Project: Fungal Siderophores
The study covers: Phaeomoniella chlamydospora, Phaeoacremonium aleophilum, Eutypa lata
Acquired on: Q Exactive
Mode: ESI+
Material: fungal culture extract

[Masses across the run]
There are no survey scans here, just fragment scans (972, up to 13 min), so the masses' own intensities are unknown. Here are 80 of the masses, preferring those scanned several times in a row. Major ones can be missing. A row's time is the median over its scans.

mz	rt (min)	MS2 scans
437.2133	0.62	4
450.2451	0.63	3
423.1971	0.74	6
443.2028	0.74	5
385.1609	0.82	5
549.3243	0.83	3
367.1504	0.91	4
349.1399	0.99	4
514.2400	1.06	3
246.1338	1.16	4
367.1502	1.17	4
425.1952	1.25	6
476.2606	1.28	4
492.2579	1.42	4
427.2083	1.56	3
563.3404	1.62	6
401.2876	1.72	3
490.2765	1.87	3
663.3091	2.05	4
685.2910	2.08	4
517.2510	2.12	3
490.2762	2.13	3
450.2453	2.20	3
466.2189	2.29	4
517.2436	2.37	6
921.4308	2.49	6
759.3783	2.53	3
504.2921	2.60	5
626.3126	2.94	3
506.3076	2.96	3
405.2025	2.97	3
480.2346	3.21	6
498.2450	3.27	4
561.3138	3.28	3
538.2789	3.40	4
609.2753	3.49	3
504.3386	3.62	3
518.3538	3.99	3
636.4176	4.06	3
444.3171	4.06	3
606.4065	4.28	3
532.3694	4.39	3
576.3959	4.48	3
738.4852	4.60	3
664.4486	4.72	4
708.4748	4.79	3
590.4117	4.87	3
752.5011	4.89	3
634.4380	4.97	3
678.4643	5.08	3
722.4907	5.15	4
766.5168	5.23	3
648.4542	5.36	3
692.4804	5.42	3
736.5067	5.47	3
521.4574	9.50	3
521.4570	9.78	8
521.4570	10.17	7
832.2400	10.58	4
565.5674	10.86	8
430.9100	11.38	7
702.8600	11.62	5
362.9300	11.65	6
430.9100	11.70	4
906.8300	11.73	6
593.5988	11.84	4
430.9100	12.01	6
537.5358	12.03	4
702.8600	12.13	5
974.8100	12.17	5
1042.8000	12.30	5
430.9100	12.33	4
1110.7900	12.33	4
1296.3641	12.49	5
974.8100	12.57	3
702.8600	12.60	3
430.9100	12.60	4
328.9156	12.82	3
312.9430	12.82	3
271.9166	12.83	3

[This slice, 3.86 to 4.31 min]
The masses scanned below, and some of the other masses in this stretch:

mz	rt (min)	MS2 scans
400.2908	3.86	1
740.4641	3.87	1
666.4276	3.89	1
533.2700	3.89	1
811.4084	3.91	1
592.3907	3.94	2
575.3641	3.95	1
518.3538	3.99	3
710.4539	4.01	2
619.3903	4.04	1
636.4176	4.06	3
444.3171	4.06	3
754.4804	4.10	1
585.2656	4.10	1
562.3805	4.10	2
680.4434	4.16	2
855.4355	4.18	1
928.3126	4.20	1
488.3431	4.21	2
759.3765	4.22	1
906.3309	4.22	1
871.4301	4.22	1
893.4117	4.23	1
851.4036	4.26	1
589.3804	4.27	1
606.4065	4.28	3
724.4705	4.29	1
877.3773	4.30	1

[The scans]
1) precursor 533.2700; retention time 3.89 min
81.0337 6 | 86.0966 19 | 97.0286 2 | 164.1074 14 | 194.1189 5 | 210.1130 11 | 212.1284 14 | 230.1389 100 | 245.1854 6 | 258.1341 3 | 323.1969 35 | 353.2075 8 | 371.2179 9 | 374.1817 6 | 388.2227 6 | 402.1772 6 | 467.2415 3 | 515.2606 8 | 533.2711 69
Small ions: 86.0966 C5H12N+. Possible markers: 86.0966 (leucine or isoleucine immonium). Formula candidates: C24H41N2O11+, score 0.22.

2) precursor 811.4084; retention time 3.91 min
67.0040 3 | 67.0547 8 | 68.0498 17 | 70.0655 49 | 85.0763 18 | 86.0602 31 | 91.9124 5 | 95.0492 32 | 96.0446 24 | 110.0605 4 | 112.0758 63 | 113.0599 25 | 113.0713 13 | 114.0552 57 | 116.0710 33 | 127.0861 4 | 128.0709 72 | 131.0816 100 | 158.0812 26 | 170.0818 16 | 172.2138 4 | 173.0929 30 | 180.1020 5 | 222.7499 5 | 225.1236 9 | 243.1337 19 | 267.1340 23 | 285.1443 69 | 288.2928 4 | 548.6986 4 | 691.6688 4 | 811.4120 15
Small ions: 116.0710 C5H10NO2+, 114.0552 C5H8NO2+, 113.0713 C5H9N2O+, 86.0602 C4H8NO+, 85.0763 C4H9N2+, 70.0655 C4H8N+, 68.0498 C4H6N+, 67.0547 C5H7+. Possible markers: 70.0655 (proline immonium).

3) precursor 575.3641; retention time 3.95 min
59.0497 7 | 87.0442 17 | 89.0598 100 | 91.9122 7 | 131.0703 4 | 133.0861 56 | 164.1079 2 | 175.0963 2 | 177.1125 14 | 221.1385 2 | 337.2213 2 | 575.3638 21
[M+H]+ of C26H54O13; a weak lead is OCCOCCOCCOCCOCCOCCCCOCCOCCOCCOCCOCCOCCO or something close to it. Estimated probability 0.51.
Peaks:
59.0497 = C3H7O+
87.0442 = C4H7O2+
89.0598 = C4H9O2+
131.0703 = C6H11O3+
133.0861 = C6H13O3+
177.1125 = C8H17O4+
575.3638 = C26H55O13+ precursor

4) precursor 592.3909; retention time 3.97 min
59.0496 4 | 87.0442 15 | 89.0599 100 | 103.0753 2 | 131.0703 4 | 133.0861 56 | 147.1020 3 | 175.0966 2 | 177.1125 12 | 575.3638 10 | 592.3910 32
Appears at about the same time as scan 3, and the two masses fit one molecule, C26H54O13, as [M+H]+ there and [M+NH4]+ here. That would make the ion C26H58NO13+.
Peaks:
59.0496 = C3H7O+
87.0442 = C4H7O2+
89.0599 = C4H9O2+
133.0861 = C6H13O3+
177.1125 = C8H17O4+
575.3638 = C26H55O13+ (NH3 lost)
592.3910 = C26H58NO13+ precursor

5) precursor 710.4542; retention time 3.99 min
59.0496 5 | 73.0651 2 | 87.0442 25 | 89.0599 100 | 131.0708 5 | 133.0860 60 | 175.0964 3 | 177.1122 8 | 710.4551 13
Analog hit: HO-PEG14-OH | OCCOCCOCCOCCOCCOCCOCCOCCOCCOCCOCCOCCOCCOCCO | [M+NH4]+ | delta +58.0419 | +C3H6O. That gives C31H64O16 ([M+NH4]+). The formula is firmer than the structure.
Peaks:
73.0651 = C4H9O+
87.0442 = C4H7O2+
89.0599 = C4H9O2+
131.0708 = C6H11O3+
133.0860 = C6H13O3+
175.0964 = C8H15O4+
177.1122 = C8H17O4+
710.4551 = C31H68NO16+ precursor

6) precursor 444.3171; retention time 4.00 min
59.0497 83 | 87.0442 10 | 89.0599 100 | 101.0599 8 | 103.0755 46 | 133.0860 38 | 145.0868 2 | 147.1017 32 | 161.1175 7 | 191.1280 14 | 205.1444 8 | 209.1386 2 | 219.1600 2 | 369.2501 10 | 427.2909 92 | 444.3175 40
Likely formula C20H42O9 ([M+NH4]+, ion C20H46NO9+). Estimated probability 0.92.
Peaks:
59.0497 = C3H7O+
87.0442 = C4H7O2+
89.0599 = C4H9O2+
101.0599 = C5H9O2+
103.0755 = C5H11O2+
133.0860 = C6H13O3+
147.1017 = C7H15O3+
161.1175 = C8H17O3+
191.1280 = C9H19O4+
205.1444 = C10H21O4+
369.2501 = C17H37O8+ (C3H9NO lost)
427.2909 = C20H43O9+ (NH3 lost)
444.3175 = C20H46NO9+ precursor

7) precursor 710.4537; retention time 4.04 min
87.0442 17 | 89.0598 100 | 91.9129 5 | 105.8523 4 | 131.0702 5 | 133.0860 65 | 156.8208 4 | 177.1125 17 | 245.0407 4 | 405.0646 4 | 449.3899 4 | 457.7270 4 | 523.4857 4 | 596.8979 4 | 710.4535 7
Likely formula C31H64O16 ([M+NH4]+, ion C31H68NO16+). Estimated probability 0.85.
Peaks:
87.0442 = C4H7O2+
89.0598 = C4H9O2+
131.0702 = C6H11O3+
133.0860 = C6H13O3+
177.1125 = C8H17O4+
710.4535 = C31H68NO16+ precursor
Ranked candidates for C31H64O16 [M+NH4]+:
COCCOCCOCCOCCOCCOCCOCCOCCOCCOCCOCCOCCOCCOCCOCCO (0.15)
OCCOCCOCCOCCOCCOCCOCCCOCCOCCOCCOCCOCCOCCOCCOCCO (in silico) (0.03)
CC(COCCOCCOCCOCCOCCOCCOCCO)OCCOCCOCCOCCOCCOCCOCCO (in silico) (0.03)
OCCOCCOCCOCCOCCOCCOCCOCCCOCCOCCOCCOCCOCCOCCOCCO (in silico) (0.03)
not listed (0.76)

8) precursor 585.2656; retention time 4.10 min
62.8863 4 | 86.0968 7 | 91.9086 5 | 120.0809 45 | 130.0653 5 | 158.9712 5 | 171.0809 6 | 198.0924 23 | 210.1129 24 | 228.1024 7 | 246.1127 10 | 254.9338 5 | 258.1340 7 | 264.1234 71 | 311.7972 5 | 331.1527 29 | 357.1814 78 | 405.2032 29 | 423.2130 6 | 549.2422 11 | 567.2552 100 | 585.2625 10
Losses from the precursor: H2O to 567.2552, 2 H2O to 549.2422, C6H12O6 to 405.2032. Small ions: 130.0653 C9H8N+, 86.0968 C5H12N+. Formula candidates: C27H41N2O12+, score 0.41.

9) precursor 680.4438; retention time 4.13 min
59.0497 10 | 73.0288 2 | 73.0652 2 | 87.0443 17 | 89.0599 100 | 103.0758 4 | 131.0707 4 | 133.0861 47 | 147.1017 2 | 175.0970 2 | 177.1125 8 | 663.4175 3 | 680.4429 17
Likely formula C30H62O15 ([M+NH4]+, ion C30H66NO15+). Estimated probability 0.87.
Peaks:
59.0497 = C3H7O+
87.0443 = C4H7O2+
89.0599 = C4H9O2+
131.0707 = C6H11O3+
133.0861 = C6H13O3+
177.1125 = C8H17O4+
680.4429 = C30H66NO15+ precursor
Ranked candidates for C30H62O15 [M+NH4]+:
CCOCCOCCOCCOCCOCCOCCOCCOCCOCCOCCOCCOCCOCCOCCO (0.43)
OCCOCCOCCOCCOCCOCCOCCCCOCCOCCOCCOCCOCCOCCOCCO (0.17)
not listed (0.40)

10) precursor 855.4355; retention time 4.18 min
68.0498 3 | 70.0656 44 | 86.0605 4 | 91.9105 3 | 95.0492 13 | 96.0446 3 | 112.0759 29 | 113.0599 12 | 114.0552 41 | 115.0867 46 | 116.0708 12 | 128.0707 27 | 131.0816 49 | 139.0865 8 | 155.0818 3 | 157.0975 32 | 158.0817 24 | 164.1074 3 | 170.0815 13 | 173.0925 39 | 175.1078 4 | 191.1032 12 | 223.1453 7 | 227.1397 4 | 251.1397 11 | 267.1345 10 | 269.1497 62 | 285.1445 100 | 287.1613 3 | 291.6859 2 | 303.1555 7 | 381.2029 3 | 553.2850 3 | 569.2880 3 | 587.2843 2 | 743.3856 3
Small ions: 116.0708 C5H10NO2+, 115.0867 C5H11N2O+, 114.0552 C5H8NO2+, 70.0656 C4H8N+. Possible markers: 70.0656 (proline immonium).

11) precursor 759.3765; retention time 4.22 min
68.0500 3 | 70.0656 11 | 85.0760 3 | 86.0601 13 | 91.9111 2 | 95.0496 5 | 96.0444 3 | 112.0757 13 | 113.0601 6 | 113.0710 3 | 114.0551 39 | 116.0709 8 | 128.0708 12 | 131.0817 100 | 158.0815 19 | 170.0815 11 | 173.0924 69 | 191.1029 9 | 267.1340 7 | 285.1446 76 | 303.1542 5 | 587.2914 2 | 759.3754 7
Small ions: 116.0709 C5H10NO2+, 114.0551 C5H8NO2+, 86.0601 C4H8NO+, 70.0656 C4H8N+.

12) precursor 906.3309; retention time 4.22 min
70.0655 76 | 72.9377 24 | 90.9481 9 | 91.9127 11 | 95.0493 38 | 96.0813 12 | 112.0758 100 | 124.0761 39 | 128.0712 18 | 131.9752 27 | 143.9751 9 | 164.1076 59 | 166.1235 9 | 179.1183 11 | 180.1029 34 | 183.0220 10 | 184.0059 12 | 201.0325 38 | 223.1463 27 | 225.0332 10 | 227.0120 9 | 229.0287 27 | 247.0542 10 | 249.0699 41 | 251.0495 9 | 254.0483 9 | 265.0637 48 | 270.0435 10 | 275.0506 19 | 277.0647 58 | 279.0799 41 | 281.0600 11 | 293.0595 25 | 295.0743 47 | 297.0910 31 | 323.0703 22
Small ions: 96.0813 C6H10N+, 70.0655 C4H8N+. Possible markers: 70.0655 (proline immonium).

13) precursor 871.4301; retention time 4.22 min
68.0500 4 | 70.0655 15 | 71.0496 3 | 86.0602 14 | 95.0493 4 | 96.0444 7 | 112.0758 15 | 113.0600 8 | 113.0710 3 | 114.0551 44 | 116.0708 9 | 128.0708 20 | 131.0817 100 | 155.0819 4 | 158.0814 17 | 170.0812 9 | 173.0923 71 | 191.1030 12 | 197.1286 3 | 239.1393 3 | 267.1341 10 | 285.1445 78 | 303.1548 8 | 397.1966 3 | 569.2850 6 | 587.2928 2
Likely formula C39H62N6O16 ([M+H]+, ion C39H63N6O16+). Estimated probability 0.78.
Peaks:
70.0655 = C4H8N+
86.0602 = C4H8NO+
95.0493 = C6H7O+
96.0444 = C5H6NO+
112.0758 = C6H10NO+
113.0600 = C6H9O2+
114.0551 = C5H8NO2+
116.0708 = C5H10NO2+
128.0708 = C6H10NO2+
131.0817 = C5H11N2O2+
155.0819 = C7H11N2O2+
158.0814 = C7H12NO3+
170.0812 = C8H12NO3+
173.0923 = C7H13N2O3+
Ranked candidates for C39H62N6O16 [M+H]+:
CC(=O)NC(CCCN(O)C(=O)C=C(C)CCOC(=O)C(CCCN(O)C(=O)C=C(C)CCOC(=O)C(CCCN(O)C(=O)C=C(C)CCO)NC(C)=O)NC(C)=O)C(=O)O (in silico) (0.18)
not listed (0.82)

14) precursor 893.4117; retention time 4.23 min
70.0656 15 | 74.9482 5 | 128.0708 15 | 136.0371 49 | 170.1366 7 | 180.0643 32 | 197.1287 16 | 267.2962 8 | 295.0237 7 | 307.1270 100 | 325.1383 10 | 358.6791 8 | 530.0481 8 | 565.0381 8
Elutes with scan 13, and together they fit one molecule, C39H62N6O16, as [M+H]+ there and [M+Na]+ here. That would make the ion C39H62N6NaO16+.
Peaks:
70.0656 = C4H8N+
128.0708 = C6H10NO2+
136.0371 = C5H7NNaO2+
170.1366 = C5H17N5Na+
530.0481 = C16H17N3NaO16+

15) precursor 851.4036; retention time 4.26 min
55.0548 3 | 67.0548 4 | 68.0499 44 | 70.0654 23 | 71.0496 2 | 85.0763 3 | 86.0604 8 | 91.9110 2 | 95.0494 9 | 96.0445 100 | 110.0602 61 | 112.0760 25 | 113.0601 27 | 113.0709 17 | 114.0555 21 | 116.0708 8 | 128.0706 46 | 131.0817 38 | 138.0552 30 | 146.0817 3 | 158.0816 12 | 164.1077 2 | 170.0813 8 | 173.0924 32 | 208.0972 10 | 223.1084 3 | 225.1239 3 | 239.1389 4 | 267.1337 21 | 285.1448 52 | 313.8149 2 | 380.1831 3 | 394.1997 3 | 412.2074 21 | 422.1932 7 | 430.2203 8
Small ions: 116.0708 C5H10NO2+, 114.0555 C5H8NO2+, 86.0604 C4H8NO+, 70.0654 C4H8N+, 68.0499 C4H6N+. Possible markers: 70.0654 (proline immonium).

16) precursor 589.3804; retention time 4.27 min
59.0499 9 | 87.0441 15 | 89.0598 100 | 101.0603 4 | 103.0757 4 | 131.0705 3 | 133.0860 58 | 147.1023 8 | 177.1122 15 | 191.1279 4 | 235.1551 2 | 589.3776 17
Ion formula C27H57O13+; adduct and structure open. Estimated probability 0.91.
Peaks:
59.0499 = C3H7O+
87.0441 = C4H7O2+
89.0598 = C4H9O2+
133.0860 = C6H13O3+
147.1023 = C7H15O3+
177.1122 = C8H17O4+
589.3776 = C27H57O13+ precursor

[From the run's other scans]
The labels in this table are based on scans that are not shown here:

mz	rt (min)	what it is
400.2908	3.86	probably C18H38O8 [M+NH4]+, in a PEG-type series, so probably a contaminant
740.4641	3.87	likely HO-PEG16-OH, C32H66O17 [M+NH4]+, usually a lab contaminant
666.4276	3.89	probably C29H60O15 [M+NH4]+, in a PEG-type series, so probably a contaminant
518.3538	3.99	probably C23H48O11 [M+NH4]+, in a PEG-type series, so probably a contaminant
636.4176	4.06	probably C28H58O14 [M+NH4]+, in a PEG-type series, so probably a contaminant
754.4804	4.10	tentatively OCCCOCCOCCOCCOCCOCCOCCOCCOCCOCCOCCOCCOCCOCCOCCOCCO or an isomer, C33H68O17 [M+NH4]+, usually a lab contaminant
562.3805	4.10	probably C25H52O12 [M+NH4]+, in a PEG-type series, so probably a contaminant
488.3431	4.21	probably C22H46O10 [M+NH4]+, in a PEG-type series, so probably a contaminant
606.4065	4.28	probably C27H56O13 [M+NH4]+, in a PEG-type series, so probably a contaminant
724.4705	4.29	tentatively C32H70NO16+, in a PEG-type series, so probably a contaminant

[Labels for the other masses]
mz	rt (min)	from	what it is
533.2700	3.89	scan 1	unlabelled
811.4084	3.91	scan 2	unlabelled
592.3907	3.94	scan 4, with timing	probably [M+NH4]+ of the molecule that gives 575.3641 (tentatively OCCOCCOCCOCCOCCOCCCCOCCOCCOCCOCCOCCOCCO or an isomer), usually a lab contaminant
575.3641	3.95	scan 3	tentatively OCCOCCOCCOCCOCCOCCCCOCCOCCOCCOCCOCCOCCO or an isomer, C26H54O13 [M+H]+, usually a lab contaminant
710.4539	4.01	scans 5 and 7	probably C31H64O16 [M+NH4]+, in a PEG-type series, so probably a contaminant
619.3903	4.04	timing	probably [M+H]+ of the molecule that gives 636.4176 (C28H58O14), in a PEG-type series, so probably a contaminant
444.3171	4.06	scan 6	probably C20H42O9 [M+NH4]+, in a PEG-type series, so probably a contaminant
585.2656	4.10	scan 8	unlabelled
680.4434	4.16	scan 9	probably C30H62O15 [M+NH4]+, in a PEG-type series, so probably a contaminant
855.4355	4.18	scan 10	unlabelled
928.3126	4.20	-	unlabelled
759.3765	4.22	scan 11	unlabelled
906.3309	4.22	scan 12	unlabelled
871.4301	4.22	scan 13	probably C39H62N6O16 [M+H]+
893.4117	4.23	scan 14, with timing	probably [M+Na]+ of the molecule that gives 871.4301 (C39H62N6O16)
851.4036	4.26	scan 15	unlabelled
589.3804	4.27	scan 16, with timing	probably [M+H]+ of the molecule that gives 606.4065 (C27H56O13), in a PEG-type series, so probably a contaminant
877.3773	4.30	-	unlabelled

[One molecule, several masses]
- At 3.95 min, 2 masses probably come from one molecule, tentatively OCCOCCOCCOCCOCCOCCCCOCCOCCOCCOCCOCCOCCO or an isomer (C26H54O13), usually a lab contaminant: 575.3641 [M+H]+ and 592.3907 [M+NH4]+.
- At 4.06 min, 2 masses probably come from one molecule, C28H58O14, in a PEG-type series, so probably a contaminant: 636.4176 [M+NH4]+ and 619.3903 [M+H]+.
- At 4.22 min, 2 masses probably come from one molecule, C39H62N6O16: 871.4301 [M+H]+ and 893.4117 [M+Na]+.
- At 4.28 min, 2 masses probably come from one molecule, C27H56O13, in a PEG-type series, so probably a contaminant: 606.4065 [M+NH4]+ and 589.3804 [M+H]+.